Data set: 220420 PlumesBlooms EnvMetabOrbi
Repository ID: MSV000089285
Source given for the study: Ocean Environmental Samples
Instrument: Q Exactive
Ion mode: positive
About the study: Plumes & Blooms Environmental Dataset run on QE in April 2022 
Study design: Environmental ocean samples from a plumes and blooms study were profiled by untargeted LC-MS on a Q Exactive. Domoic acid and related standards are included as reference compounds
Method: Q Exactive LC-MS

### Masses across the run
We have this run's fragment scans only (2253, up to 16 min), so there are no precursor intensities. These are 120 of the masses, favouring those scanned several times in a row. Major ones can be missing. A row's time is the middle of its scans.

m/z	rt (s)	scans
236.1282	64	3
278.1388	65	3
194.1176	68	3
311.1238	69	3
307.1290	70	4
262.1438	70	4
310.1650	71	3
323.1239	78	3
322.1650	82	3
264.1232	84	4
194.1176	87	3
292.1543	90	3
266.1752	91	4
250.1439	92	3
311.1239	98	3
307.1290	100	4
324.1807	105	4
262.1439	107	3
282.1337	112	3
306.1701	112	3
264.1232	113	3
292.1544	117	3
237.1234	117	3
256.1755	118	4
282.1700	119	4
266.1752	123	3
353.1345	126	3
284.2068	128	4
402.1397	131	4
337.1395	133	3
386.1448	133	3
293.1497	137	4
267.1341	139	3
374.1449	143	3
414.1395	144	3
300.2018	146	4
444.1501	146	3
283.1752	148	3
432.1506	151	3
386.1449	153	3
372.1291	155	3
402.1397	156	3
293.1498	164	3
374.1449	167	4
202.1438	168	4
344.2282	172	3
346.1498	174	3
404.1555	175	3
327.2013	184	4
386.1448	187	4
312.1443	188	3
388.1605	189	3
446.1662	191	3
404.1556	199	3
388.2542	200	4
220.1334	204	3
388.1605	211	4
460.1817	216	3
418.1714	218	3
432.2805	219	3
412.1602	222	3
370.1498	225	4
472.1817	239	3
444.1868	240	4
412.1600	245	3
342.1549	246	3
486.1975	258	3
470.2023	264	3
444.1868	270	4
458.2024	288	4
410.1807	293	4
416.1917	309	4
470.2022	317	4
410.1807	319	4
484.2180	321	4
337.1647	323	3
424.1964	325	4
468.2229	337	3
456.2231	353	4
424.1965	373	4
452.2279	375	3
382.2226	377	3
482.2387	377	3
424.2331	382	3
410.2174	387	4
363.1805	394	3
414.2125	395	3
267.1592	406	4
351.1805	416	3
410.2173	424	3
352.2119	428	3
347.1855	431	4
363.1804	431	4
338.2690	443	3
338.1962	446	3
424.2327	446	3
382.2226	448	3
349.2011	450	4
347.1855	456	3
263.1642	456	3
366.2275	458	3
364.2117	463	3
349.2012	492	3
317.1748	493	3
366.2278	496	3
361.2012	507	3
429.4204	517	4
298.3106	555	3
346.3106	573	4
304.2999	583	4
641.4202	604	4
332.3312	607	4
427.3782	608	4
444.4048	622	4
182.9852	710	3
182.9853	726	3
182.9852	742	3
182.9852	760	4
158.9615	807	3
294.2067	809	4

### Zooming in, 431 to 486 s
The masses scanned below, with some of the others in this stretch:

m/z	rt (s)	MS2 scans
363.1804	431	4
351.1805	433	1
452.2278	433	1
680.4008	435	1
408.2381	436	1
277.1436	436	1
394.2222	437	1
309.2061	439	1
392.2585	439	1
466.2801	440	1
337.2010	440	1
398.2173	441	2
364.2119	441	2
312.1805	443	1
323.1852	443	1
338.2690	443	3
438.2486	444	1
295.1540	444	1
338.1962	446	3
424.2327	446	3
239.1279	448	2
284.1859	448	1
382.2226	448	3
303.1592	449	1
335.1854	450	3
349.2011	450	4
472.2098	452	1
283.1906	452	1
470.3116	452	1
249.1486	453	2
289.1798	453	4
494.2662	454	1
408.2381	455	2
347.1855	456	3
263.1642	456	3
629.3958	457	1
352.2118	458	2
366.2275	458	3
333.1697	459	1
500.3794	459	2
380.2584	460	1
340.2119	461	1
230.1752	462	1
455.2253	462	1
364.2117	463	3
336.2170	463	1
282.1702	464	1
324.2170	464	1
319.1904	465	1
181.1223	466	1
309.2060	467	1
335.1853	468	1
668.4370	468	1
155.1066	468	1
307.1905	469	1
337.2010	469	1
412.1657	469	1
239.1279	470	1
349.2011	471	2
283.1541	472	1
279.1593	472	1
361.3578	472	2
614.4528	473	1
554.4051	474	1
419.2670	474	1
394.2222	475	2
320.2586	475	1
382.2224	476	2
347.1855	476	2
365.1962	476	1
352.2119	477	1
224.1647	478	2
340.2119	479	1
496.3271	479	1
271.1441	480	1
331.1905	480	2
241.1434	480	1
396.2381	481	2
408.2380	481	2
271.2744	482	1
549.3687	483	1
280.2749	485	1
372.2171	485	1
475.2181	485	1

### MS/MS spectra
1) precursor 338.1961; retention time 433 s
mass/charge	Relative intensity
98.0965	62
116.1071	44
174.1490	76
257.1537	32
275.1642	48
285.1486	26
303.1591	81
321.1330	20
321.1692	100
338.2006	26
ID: Ion formula C18H28NO5+; adduct and structure open. (p = 1.00).
Peak assignments: 174.1490 = C9H20NO2+ (loss of C9H8O3); 257.1537 = C17H21O2+; 275.1642 = C17H23O3+ (loss of CH5NO2); 285.1486 = C18H21O3+ (loss of 2 H2O + NH3); 303.1591 = C18H23O4+ (loss of H2O + NH3); 321.1692 = C18H25O5+ (loss of NH3)

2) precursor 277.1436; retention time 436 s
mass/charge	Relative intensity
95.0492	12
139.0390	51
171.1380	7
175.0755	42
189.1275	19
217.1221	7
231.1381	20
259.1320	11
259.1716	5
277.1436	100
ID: Ion formula C16H21O4+; adduct and structure open. (p = 1.00).
Peak assignments: 95.0492 = C6H7O+ (loss of C10H14O3); 139.0390 = C7H7O3+ (loss of C9H14O); 175.0755 = C11H11O2+ (loss of C5H10O2); 189.1275 = C13H17O+ (loss of C3H4O3); 217.1221 = C14H17O2+ (loss of C2H4O2); 231.1381 = C15H19O2+ (loss of CH2O2); 277.1436 = C16H21O4+ (precursor)

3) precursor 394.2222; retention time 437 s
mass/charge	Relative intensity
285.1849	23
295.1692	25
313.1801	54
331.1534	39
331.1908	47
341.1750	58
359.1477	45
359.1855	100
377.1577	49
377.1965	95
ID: C21H32NO6+; most likely C21H28O6 as [M+NH4]+. No structure assigned. (p = 0.97).
Peak assignments: 285.1849 = C19H25O2+ (loss of C2H7NO4); 295.1692 = C20H23O2+; 313.1801 = C20H25O3+; 331.1534 = C19H23O5+; 331.1908 = C20H27O4+ (loss of CH5NO2); 341.1750 = C21H25O4+ (loss of 2 H2O + NH3); 359.1855 = C21H27O5+ (loss of H2O + NH3); 377.1965 = C21H29O6+ (loss of NH3)

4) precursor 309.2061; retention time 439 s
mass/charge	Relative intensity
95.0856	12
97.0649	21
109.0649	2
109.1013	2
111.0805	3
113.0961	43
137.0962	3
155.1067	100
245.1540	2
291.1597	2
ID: Ion formula C18H29O4+; adduct and structure open. (p = 0.99). Class: Organooxygen compounds.
Peak assignments: 95.0856 = C7H11+; 97.0649 = C6H9O+; 113.0961 = C7H13O+ (loss of C11H16O3); 155.1067 = C9H15O2+ (loss of C9H14O2)

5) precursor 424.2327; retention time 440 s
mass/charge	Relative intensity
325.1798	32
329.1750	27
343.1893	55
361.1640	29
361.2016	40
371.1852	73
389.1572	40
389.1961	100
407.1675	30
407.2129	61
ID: C22H34NO7+; most likely C22H30O7 as [M+NH4]+. No structure assigned. (p = 0.98).
Peak assignments: 325.1798 = C21H25O3+; 329.1750 = C20H25O4+; 361.1640 = C20H25O6+; 361.2016 = C21H29O5+ (loss of CH5NO2); 371.1852 = C22H27O5+ (loss of 2 H2O + NH3); 389.1961 = C22H29O6+ (loss of H2O + NH3)

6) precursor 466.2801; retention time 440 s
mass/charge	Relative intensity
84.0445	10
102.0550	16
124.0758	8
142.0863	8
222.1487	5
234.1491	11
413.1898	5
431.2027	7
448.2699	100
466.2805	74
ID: Ion formula C25H40NO7+; adduct and structure open. (p = 1.00).
Peak assignments: 84.0445 = C4H6NO+; 102.0550 = C4H8NO2+; 124.0758 = C7H10NO+; 142.0863 = C7H12NO2+; 222.1487 = C13H20NO2+; 234.1491 = C14H20NO2+; 448.2699 = C25H38NO6+ (loss of H2O); 466.2805 = C25H40NO7+ (precursor)

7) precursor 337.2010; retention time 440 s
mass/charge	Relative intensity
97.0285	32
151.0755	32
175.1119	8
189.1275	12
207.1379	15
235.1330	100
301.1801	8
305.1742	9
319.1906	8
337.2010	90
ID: Ion formula C19H29O5+; adduct and structure open. (p = 1.00).
Peak assignments: 97.0285 = C5H5O2+; 151.0755 = C9H11O2+ (loss of C10H18O3); 175.1119 = C12H15O+ (loss of C7H14O4); 189.1275 = C13H17O+ (loss of C6H12O4); 207.1379 = C13H19O2+ (loss of C6H10O3); 235.1330 = C14H19O3+ (loss of C5H10O2); 301.1801 = C19H25O3+ (loss of 2 H2O); 305.1742 = C18H25O4+ (loss of CH4O); 319.1906 = C19H27O4+ (loss of H2O); 337.2010 = C19H29O5+ (precursor)

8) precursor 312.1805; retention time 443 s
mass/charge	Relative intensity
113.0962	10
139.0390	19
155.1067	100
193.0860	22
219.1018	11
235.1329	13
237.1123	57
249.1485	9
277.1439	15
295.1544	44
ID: C16H26NO5+; most likely C16H22O5 as [M+NH4]+. No structure assigned. (p = 0.99).
Peak assignments: 113.0962 = C7H13O+ (loss of C9H13NO4); 139.0390 = C7H7O3+ (loss of C9H19NO2); 155.1067 = C9H15O2+ (loss of C7H11NO3); 193.0860 = C11H13O3+ (loss of C5H13NO2); 219.1018 = C13H15O3+; 235.1329 = C14H19O3+ (loss of C2H7NO2); 237.1123 = C13H17O4+ (loss of C3H9NO); 249.1485 = C15H21O3+ (loss of CH5NO2); 277.1439 = C16H21O4+ (loss of H2O + NH3); 295.1544 = C16H23O5+ (loss of NH3)

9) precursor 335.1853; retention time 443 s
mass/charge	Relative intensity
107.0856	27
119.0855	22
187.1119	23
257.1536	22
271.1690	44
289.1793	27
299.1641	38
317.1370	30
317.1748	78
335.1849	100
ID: Ion formula C19H27O5+; adduct and structure open. (p = 1.00).
Peak assignments: 107.0856 = C8H11+; 119.0855 = C9H11+; 187.1119 = C13H15O+ (loss of C6H12O4); 257.1536 = C17H21O2+ (loss of C2H6O3); 271.1690 = C18H23O2+ (loss of CH2O2 + H2O); 289.1793 = C18H25O3+ (loss of CH2O2); 299.1641 = C19H23O3+ (loss of 2 H2O); 317.1748 = C19H25O4+ (loss of H2O); 335.1849 = C19H27O5+ (precursor)

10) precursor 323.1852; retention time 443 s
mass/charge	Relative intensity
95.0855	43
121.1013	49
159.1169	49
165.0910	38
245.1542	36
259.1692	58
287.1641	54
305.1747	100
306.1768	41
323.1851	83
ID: C18H27O5+; most likely C18H26O5 as [M+H]+. No structure assigned. (p = 0.86).
Peak assignments: 95.0855 = C7H11+; 121.1013 = C9H13+; 159.1169 = C12H15+ (loss of C6H12O5); 165.0910 = C10H13O2+ (loss of C8H14O3); 245.1542 = C16H21O2+ (loss of C2H6O3); 259.1692 = C17H23O2+ (loss of CH2O2 + H2O); 287.1641 = C18H23O3+ (loss of 2 H2O); 305.1747 = C18H25O4+ (loss of H2O); 323.1851 = C18H27O5+ (precursor)

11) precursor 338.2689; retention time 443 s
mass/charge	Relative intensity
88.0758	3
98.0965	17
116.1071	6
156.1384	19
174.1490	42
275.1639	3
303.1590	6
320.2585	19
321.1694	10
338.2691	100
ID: C20H36NO3+; most likely C20H35NO3 as [M+H]+. No structure assigned. (p = 0.85).
Peak assignments: 88.0758 = C4H10NO+; 98.0965 = C6H12N+; 116.1071 = C6H14NO+; 156.1384 = C9H18NO+ (loss of C11H18O2); 174.1490 = C9H20NO2+ (loss of C11H16O); 320.2585 = C20H34NO2+ (loss of H2O); 338.2691 = C20H36NO3+ (precursor)

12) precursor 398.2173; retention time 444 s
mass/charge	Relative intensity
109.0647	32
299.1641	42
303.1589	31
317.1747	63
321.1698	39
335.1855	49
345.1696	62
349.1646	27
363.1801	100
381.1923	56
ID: C20H32NO7+; most likely C20H28O7 as [M+NH4]+. No structure assigned. (p = 0.95).
Peak assignments: 109.0647 = C7H9O+; 299.1641 = C19H23O3+; 303.1589 = C18H23O4+; 317.1747 = C19H25O4+; 321.1698 = C18H25O5+ (loss of C2H7NO2); 335.1855 = C19H27O5+ (loss of CH5NO2); 345.1696 = C20H25O5+ (loss of 2 H2O + NH3); 349.1646 = C19H25O6+; 363.1801 = C20H27O6+ (loss of H2O + NH3)

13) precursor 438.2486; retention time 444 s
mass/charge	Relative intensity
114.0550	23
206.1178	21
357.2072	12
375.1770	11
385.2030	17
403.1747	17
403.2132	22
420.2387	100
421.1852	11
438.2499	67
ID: Best ion formula, uncertain: C23H36NO7+. (p = 0.75).
Peak assignments: 114.0550 = C5H8NO2+; 206.1178 = C12H16NO2+; 357.2072 = C22H29O4+; 420.2387 = C23H34NO6+ (loss of H2O); 438.2499 = C23H36NO7+ (precursor)

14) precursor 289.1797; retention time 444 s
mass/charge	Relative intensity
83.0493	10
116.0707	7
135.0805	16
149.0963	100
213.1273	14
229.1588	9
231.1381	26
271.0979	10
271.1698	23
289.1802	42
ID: Ion formula C18H25O3+; adduct and structure open. (p = 1.00).
Peak assignments: 83.0493 = C5H7O+; 135.0805 = C9H11O+ (loss of C9H14O2); 149.0963 = C10H13O+ (loss of C8H12O2); 213.1273 = C15H17O+ (loss of C3H8O2); 229.1588 = C16H21O+ (loss of C2H4O2); 231.1381 = C15H19O2+ (loss of C3H6O); 271.1698 = C18H23O2+ (loss of H2O); 289.1802 = C18H25O3+ (precursor)

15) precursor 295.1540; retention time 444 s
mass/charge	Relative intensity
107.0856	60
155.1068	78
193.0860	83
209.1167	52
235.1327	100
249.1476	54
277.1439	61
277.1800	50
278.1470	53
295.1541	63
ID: Elutes with scan 8, and together they fit one molecule, C16H22O5, as [M+NH4]+ there and [M+H]+ here. So this ion is probably C16H23O5+.
Peak assignments: 107.0856 = C8H11+ (loss of C8H12O5); 155.1068 = C9H15O2+ (loss of C7H8O3); 193.0860 = C11H13O3+ (loss of C5H10O2); 209.1167 = C12H17O3+ (loss of C4H6O2); 235.1327 = C14H19O3+ (loss of C2H4O2); 277.1439 = C16H21O4+ (loss of H2O); 295.1541 = C16H23O5+ (precursor)

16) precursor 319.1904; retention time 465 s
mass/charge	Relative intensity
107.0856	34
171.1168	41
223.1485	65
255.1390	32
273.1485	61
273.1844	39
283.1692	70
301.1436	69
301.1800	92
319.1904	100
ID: Ion formula C19H27O4+; adduct and structure open. (p = 0.99).
Peak assignments: 107.0856 = C8H11+; 171.1168 = C13H15+ (loss of C6H12O4); 223.1485 = C17H19+; 255.1390 = C17H19O2+; 273.1485 = C17H21O3+ (loss of C2H6O); 273.1844 = C18H25O2+ (loss of CH2O2); 283.1692 = C19H23O2+ (loss of 2 H2O); 301.1800 = C19H25O3+ (loss of H2O); 319.1904 = C19H27O4+ (precursor)

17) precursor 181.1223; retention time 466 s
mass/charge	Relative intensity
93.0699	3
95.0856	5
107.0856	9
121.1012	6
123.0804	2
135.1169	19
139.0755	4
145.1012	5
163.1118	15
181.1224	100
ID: [M+H]+ of Dihydroactinidiolide (C11H16O2); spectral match. CC1(C)CCCC2(C)OC(=O)C=C12.
Peak assignments: 93.0699 = C7H9+ (loss of C4H8O2); 95.0856 = C7H11+ (loss of C4H6O2); 107.0856 = C8H11+ (loss of C3H6O2); 121.1012 = C9H13+ (loss of C2H4O2); 123.0804 = C8H11O+ (loss of C3H6O); 135.1169 = C10H15+ (loss of CH2O2); 139.0755 = C8H11O2+ (loss of C3H6); 145.1012 = C11H13+ (loss of 2 H2O); 163.1118 = C11H15O+ (loss of H2O); 181.1224 = C11H17O2+ (precursor)

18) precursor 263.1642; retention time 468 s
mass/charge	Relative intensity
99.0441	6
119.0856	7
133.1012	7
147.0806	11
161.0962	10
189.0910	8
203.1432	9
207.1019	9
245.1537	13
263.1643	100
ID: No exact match. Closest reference: artemisinin, CC1CCC2C(C)C(=O)OC3OC4(C)CCC1C32OO4 ([M+H-H2O]+ 265.1434), shifted by -1.9793 (+CH2 -O). That gives C16H23O3+. The link is tentative.
Peak assignments: 99.0441 = C5H7O2+ (loss of C11H16O); 119.0856 = C9H11+ (loss of C7H12O3); 133.1012 = C10H13+ (loss of C6H10O3); 147.0806 = C10H11O+ (loss of C6H12O2); 161.0962 = C11H13O+ (loss of C5H10O2); 189.0910 = C12H13O2+ (loss of C4H10O); 203.1432 = C14H19O+ (loss of C2H4O2); 207.1019 = C12H15O3+ (loss of C4H8); 245.1537 = C16H21O2+ (loss of H2O); 263.1643 = C16H23O3+ (precursor)

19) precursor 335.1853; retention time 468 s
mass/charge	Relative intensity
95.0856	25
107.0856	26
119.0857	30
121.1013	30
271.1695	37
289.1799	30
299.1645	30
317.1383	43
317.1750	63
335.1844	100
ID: Ion formula C19H27O5+; adduct and structure open. (p = 1.00).
Peak assignments: 95.0856 = C7H11+; 107.0856 = C8H11+; 119.0857 = C9H11+; 121.1013 = C9H13+; 271.1695 = C18H23O2+ (loss of CH2O2 + H2O); 289.1799 = C18H25O3+ (loss of CH2O2); 299.1645 = C19H23O3+ (loss of 2 H2O); 317.1750 = C19H25O4+ (loss of H2O); 335.1844 = C19H27O5+ (precursor)

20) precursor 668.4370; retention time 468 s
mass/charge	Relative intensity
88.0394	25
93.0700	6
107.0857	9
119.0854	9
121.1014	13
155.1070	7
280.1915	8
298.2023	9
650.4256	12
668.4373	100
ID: Ion formula C36H62NO10+; adduct and structure open. (p = 0.99).
Peak assignments: 88.0394 = C3H6NO2+; 93.0700 = C7H9+; 107.0857 = C8H11+; 119.0854 = C9H11+; 121.1014 = C9H13+; 155.1070 = C9H15O2+; 280.1915 = C16H26NO3+; 298.2023 = C16H28NO4+; 650.4256 = C36H60NO9+ (loss of H2O); 668.4373 = C36H62NO10+ (precursor)

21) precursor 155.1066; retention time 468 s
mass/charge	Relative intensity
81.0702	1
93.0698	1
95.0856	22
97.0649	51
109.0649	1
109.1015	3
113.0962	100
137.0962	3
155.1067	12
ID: Ion formula C9H15O2+; adduct and structure open. (p = 1.00).
Peak assignments: 95.0856 = C7H11+ (loss of C2H4O2); 97.0649 = C6H9O+ (loss of C3H6O); 113.0962 = C7H13O+ (loss of C2H2O); 155.1067 = C9H15O2+ (precursor)

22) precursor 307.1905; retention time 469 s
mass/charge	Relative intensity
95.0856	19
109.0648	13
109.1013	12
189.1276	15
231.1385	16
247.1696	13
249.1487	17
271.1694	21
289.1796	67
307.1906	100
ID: Ion formula C18H27O4+; adduct and structure open. (p = 1.00).
Peak assignments: 95.0856 = C7H11+; 109.0648 = C7H9O+ (loss of C11H18O3); 109.1013 = C8H13+ (loss of C10H14O4); 189.1276 = C13H17O+ (loss of C5H10O3); 231.1385 = C15H19O2+ (loss of C3H8O2); 247.1696 = C16H23O2+ (loss of C2H4O2); 249.1487 = C15H21O3+ (loss of C3H6O); 271.1694 = C18H23O2+ (loss of 2 H2O); 289.1796 = C18H25O3+ (loss of H2O); 307.1906 = C18H27O4+ (precursor)

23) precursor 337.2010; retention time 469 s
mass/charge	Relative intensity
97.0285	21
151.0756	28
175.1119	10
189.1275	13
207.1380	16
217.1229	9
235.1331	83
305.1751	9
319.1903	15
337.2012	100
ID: Ion formula C19H29O5+; adduct and structure open. (p = 1.00).
Peak assignments: 97.0285 = C5H5O2+; 151.0756 = C9H11O2+ (loss of C10H18O3); 175.1119 = C12H15O+ (loss of C7H14O4); 189.1275 = C13H17O+ (loss of C6H12O4); 207.1380 = C13H19O2+ (loss of C6H10O3); 217.1229 = C14H17O2+ (loss of C5H12O3); 235.1331 = C14H19O3+ (loss of C5H10O2); 305.1751 = C18H25O4+ (loss of CH4O); 319.1903 = C19H27O4+ (loss of H2O); 337.2012 = C19H29O5+ (precursor)

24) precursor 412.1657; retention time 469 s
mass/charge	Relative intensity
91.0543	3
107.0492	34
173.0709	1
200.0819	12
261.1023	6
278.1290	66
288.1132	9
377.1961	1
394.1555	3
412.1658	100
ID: Coelenteramide, C25H21N3O3, [M+H]+, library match (level 2). SMILES O=C(Cc1ccc(O)cc1)Nc1ncc(-c2ccc(O)cc2)nc1Cc1ccccc1 Stereochemistry is not determined. Compound class: Benzenoids / Benzene and substituted derivatives.
Peak assignments: 91.0543 = C7H7+ benzyl/tropylium; 107.0492 = C7H7O+ hydroxybenzyl; 200.0819 = C11H10N3O+; 261.1023 = C17H13N2O+ (*c1ncc(-c2ccc(O)cc2)nc1Cc1ccccc1); 278.1290 = C17H16N3O+ (*Nc1ncc(-c2ccc(O)cc2)nc1Cc1ccccc1); 288.1132 = C18H14N3O+ (loss of C7H8O2); 394.1555 = C25H20N3O2+ (loss of H2O); 412.1658 = C25H22N3O3+ (precursor)

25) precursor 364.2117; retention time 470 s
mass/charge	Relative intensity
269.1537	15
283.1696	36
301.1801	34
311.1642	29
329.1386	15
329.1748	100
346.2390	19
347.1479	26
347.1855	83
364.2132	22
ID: Ion formula C20H30NO5+; adduct and structure open. (p = 1.00).
Peak assignments: 269.1537 = C18H21O2+; 283.1696 = C19H23O2+; 301.1801 = C19H25O3+ (loss of CH5NO2); 311.1642 = C20H23O3+ (loss of 2 H2O + NH3); 329.1748 = C20H25O4+ (loss of H2O + NH3); 347.1855 = C20H27O5+ (loss of NH3); 364.2132 = C20H30NO5+ (precursor)

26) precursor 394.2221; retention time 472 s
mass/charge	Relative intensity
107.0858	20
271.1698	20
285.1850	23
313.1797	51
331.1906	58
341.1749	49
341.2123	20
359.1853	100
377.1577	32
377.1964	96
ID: C21H32NO6+; most likely C21H28O6 as [M+NH4]+. No structure assigned. (p = 0.93).
Peak assignments: 107.0858 = C8H11+; 271.1698 = C18H23O2+ (loss of C3H9NO4); 285.1850 = C19H25O2+ (loss of C2H7NO4); 313.1797 = C20H25O3+; 331.1906 = C20H27O4+ (loss of CH5NO2); 341.1749 = C21H25O4+ (loss of 2 H2O + NH3); 359.1853 = C21H27O5+ (loss of H2O + NH3); 377.1964 = C21H29O6+ (loss of NH3)

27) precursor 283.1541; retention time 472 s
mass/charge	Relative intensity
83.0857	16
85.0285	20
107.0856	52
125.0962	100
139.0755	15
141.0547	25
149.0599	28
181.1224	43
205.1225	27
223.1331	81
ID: Ion formula C15H23O5+; adduct and structure open. (p = 1.00).
Peak assignments: 83.0857 = C6H11+; 85.0285 = C4H5O2+ (loss of C11H18O3); 107.0856 = C8H11+ (loss of C7H12O5); 125.0962 = C8H13O+ (loss of C7H10O4); 139.0755 = C8H11O2+ (loss of C7H12O3); 141.0547 = C7H9O3+ (loss of C8H14O2); 149.0599 = C9H9O2+ (loss of C6H14O3); 181.1224 = C11H17O2+ (loss of C4H6O3); 205.1225 = C13H17O2+ (loss of C2H6O3); 223.1331 = C13H19O3+ (loss of C2H4O2)

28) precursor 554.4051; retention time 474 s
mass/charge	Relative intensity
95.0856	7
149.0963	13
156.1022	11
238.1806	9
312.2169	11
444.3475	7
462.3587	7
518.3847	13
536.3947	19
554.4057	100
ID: C31H56NO7+; most likely C31H55NO7 as [M+H]+. No structure assigned. (p = 0.87).
Peak assignments: 95.0856 = C7H11+; 149.0963 = C10H13O+; 156.1022 = C8H14NO2+; 238.1806 = C14H24NO2+; 312.2169 = C17H30NO4+; 444.3475 = C28H46NO3+; 462.3587 = C28H48NO4+ (loss of C3H8O3); 518.3847 = C31H52NO5+ (loss of 2 H2O); 536.3947 = C31H54NO6+ (loss of H2O); 554.4057 = C31H56NO7+ (precursor)

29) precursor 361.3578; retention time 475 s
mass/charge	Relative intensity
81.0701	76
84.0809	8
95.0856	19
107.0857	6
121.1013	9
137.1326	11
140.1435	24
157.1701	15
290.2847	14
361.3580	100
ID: C24H45N2+; most likely C24H44N2 as [M+H]+. No structure assigned. (p = 0.96).
Possible structures for C24H44N2 [M+H]+ (probability): CC(C)=CCCC(C)=CCCC(C)=CCN(CC=C(C)C)CCCCN (in silico): 0.21; something else: 0.79
Peak assignments: 81.0701 = C6H9+; 84.0809 = C5H10N+; 95.0856 = C7H11+; 107.0857 = C8H11+; 121.1013 = C9H13+; 137.1326 = C10H17+; 140.1435 = C9H18N+; 157.1701 = C9H21N2+; 290.2847 = C20H36N+ (loss of C4H9N); 361.3580 = C24H45N2+ (precursor)

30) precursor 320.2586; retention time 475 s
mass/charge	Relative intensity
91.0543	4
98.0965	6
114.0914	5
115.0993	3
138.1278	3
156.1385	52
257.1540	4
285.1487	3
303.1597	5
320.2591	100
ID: C20H34NO2+; most likely C20H33NO2 as [M+H]+. No structure assigned. (p = 0.84).
Peak assignments: 91.0543 = C7H7+; 98.0965 = C6H12N+; 114.0914 = C6H12NO+; 138.1278 = C9H16N+ (loss of C11H18O2); 156.1385 = C9H18NO+ (loss of C11H16O); 320.2591 = C20H34NO2+ (precursor)

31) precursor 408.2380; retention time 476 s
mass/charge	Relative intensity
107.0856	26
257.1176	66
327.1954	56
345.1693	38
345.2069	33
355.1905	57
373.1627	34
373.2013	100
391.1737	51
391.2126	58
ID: C22H34NO6+; most likely C22H30O6 as [M+NH4]+. No structure assigned. (p = 0.91).
Peak assignments: 107.0856 = C8H11+; 327.1954 = C21H27O3+; 345.1693 = C20H25O5+; 345.2069 = C21H29O4+ (loss of CH5NO2); 355.1905 = C22H27O4+ (loss of 2 H2O + NH3); 373.2013 = C22H29O5+ (loss of H2O + NH3); 391.2126 = C22H31O6+ (loss of NH3)

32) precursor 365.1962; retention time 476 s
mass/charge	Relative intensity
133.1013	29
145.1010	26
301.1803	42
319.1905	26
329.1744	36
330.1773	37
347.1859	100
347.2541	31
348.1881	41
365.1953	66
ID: C20H29O6+; most likely C20H28O6 as [M+H]+. No structure assigned. (p = 0.94).
Peak assignments: 133.1013 = C10H13+; 145.1010 = C11H13+; 301.1803 = C19H25O3+ (loss of CH2O2 + H2O); 319.1905 = C19H27O4+ (loss of CH2O2); 329.1744 = C20H25O4+ (loss of 2 H2O); 347.1859 = C20H27O5+ (loss of H2O); 365.1953 = C20H29O6+ (precursor)

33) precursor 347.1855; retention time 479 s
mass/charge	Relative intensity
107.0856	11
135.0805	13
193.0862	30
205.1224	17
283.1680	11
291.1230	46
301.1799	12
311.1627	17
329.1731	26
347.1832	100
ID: Comes out with scan 32, and the two masses fit one molecule, C20H28O6, as [M+H]+ there and [M+H-H2O]+ here. Going by this scan only: Mass differences fit CH2O2 to 301.1799, C4H8 to 291.1230. By mass alone: 135.0805 C9H11O+, 107.0856 C8H11+. No formula scored well. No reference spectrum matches.

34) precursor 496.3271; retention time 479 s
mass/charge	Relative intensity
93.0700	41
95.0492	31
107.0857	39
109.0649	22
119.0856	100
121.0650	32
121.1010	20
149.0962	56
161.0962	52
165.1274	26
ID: C27H46NO7+; most likely C27H42O7 as [M+NH4]+. No structure assigned. (p = 0.83).
Possible structures for C27H42O7 [M+NH4]+ (probability): 20,21-didehydroacutiphycin, CC=CCCC1CC=C(C)C(O)C(C)(C)C(=O)C(C)C=C(C)C2CC(O)CC(O)(CC(=O)O1)O2: 0.07; CC1(C)OC2(CCC(C)(C3CCC(C4(C)CCC(C5(C)CCC(=O)O5)O4)O3)O2)C2(C)CCC1O2: 0.05; CC=CCCC1CC=CC(O)C(C)(C)C(=O)C(C)C=C(C)C2(C)CC(O)CC(O)(CC(=O)O1)O2: 0.05; something else: 0.83
Peak assignments: 93.0700 = C7H9+; 95.0492 = C6H7O+; 107.0857 = C8H11+; 109.0649 = C7H9O+; 119.0856 = C9H11+; 121.0650 = C8H9O+; 121.1010 = C9H13+; 149.0962 = C10H13O+; 161.0962 = C11H13O+; 165.1274 = C11H17O+

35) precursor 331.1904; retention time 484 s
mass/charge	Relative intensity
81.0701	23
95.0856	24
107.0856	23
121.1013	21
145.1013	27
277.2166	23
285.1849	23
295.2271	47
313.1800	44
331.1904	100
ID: Ion formula C20H27O4+; adduct and structure open. (p = 1.00).
Peak assignments: 81.0701 = C6H9+; 95.0856 = C7H11+; 107.0856 = C8H11+; 121.1013 = C9H13+; 145.1013 = C11H13+ (loss of C9H14O4); 285.1849 = C19H25O2+ (loss of CH2O2); 313.1800 = C20H25O3+ (loss of H2O); 331.1904 = C20H27O4+ (precursor)

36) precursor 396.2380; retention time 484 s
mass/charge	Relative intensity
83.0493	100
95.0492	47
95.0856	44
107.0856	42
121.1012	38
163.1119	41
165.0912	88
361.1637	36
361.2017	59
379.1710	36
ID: Ion formula C21H34NO6+; adduct and structure open. (p = 1.00).
Peak assignments: 83.0493 = C5H7O+; 95.0492 = C6H7O+; 95.0856 = C7H11+; 107.0856 = C8H11+; 121.1012 = C9H13+; 163.1119 = C11H15O+; 165.0912 = C10H13O2+; 361.2017 = C21H29O5+ (loss of H2O + NH3)

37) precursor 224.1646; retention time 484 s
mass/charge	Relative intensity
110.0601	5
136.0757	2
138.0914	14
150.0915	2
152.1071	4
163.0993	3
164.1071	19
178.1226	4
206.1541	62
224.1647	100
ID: Ion formula C13H22NO2+; adduct and structure open. (p = 1.00).
Peak assignments: 110.0601 = C6H8NO+ (loss of C7H14O); 138.0914 = C8H12NO+ (loss of C5H10O); 152.1071 = C9H14NO+ (loss of C4H8O); 164.1071 = C10H14NO+ (loss of C3H8O); 178.1226 = C11H16NO+ (loss of C2H6O); 206.1541 = C13H20NO+ (loss of H2O); 224.1647 = C13H22NO2+ (precursor)

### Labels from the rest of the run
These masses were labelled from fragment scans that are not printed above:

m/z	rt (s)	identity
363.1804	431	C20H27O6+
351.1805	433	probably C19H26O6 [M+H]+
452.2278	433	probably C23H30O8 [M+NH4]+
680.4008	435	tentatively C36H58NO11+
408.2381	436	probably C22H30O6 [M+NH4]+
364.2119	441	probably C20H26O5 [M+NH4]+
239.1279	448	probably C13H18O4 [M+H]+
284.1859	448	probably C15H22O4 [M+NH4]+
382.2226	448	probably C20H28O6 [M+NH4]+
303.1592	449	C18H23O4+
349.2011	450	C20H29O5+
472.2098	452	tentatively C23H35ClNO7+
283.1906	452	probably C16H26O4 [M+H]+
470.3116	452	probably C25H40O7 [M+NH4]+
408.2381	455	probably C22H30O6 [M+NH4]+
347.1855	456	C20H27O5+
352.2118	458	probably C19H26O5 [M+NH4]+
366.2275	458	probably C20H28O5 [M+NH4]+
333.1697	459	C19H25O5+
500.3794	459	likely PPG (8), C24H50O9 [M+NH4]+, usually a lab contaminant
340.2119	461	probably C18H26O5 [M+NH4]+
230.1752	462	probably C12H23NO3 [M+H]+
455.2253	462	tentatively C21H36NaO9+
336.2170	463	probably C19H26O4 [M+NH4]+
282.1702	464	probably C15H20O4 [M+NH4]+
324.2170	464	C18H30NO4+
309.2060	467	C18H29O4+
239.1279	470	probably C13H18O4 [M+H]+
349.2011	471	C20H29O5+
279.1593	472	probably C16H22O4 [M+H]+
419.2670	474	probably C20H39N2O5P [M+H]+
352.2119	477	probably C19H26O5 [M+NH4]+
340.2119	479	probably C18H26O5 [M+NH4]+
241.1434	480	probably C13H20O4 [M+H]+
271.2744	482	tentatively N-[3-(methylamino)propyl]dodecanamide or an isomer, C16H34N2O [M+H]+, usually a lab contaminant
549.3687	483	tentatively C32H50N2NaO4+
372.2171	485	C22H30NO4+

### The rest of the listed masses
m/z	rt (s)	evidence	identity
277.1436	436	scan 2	C16H21O4+
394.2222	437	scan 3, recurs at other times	probably C21H28O6 [M+NH4]+ (perhaps background, or a peak's tail)
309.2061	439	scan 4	C18H29O4+
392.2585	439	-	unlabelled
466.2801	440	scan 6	C25H40NO7+
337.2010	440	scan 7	C19H29O5+
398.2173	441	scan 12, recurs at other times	probably C20H28O7 [M+NH4]+ (perhaps background, or a peak's tail)
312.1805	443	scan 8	probably C16H22O5 [M+NH4]+
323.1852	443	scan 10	probably C18H26O5 [M+H]+
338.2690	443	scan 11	probably C20H35NO3 [M+H]+
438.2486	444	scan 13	tentatively C23H36NO7+
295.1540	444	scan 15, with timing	probably [M+H]+ of the molecule that gives 312.1805 (C16H22O5)
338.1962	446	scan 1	C18H28NO5+
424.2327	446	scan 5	probably C22H30O7 [M+NH4]+
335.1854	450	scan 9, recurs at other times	C19H27O5+ (perhaps background, or a peak's tail)
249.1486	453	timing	probably [M+H-H2O]+ of the molecule that gives 284.1859 (C15H22O4)
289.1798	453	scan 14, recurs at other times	C18H25O3+ (perhaps background, or a peak's tail)
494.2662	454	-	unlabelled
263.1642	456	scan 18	C16H23O3+
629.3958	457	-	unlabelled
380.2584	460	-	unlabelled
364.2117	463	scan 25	C20H30NO5+
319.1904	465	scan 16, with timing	probably [M+H]+ of the molecule that gives 336.2170 (C19H26O4)
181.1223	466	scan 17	putatively Dihydroactinidiolide, C11H16O2 [M+H]+
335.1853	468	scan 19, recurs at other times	C19H27O5+ (perhaps background, or a peak's tail)
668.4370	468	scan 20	C36H62NO10+
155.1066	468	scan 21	C9H15O2+
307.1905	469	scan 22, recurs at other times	C18H27O4+ (perhaps background, or a peak's tail)
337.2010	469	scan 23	C19H29O5+
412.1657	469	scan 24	putatively Coelenteramide, C25H21N3O3 [M+H]+
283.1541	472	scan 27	C15H23O5+
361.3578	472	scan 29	probably C24H44N2 [M+H]+
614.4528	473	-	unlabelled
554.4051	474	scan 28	probably C31H55NO7 [M+H]+
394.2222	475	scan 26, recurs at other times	probably C21H28O6 [M+NH4]+ (perhaps background, or a peak's tail)
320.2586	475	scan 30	probably C20H33NO2 [M+H]+
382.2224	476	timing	probably [M+NH4]+ of the molecule that gives 365.1962 (C20H28O6)
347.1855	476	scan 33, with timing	probably [M+H-H2O]+ of the molecule that gives 365.1962 (C20H28O6)
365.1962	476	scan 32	probably C20H28O6 [M+H]+
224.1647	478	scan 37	C13H22NO2+
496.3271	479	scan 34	probably C27H42O7 [M+NH4]+
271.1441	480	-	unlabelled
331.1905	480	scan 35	C20H27O4+
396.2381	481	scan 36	C21H34NO6+
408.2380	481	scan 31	probably C22H30O6 [M+NH4]+
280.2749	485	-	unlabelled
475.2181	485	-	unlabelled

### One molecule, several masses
- At 443 s, 2 masses probably come from one molecule, C16H22O5: 312.1805 [M+NH4]+ and 295.1540 [M+H]+.
- At 448 s, 2 masses probably come from one molecule, C15H22O4: 284.1859 [M+NH4]+ and 249.1486 [M+H-H2O]+.
- At 463 s, 2 masses probably come from one molecule, C19H26O4: 336.2170 [M+NH4]+ and 319.1904 [M+H]+.
- At 476 s, 3 masses probably come from one molecule, C20H28O6: 365.1962 [M+H]+, 382.2224 [M+NH4]+ and 347.1855 [M+H-H2O]+.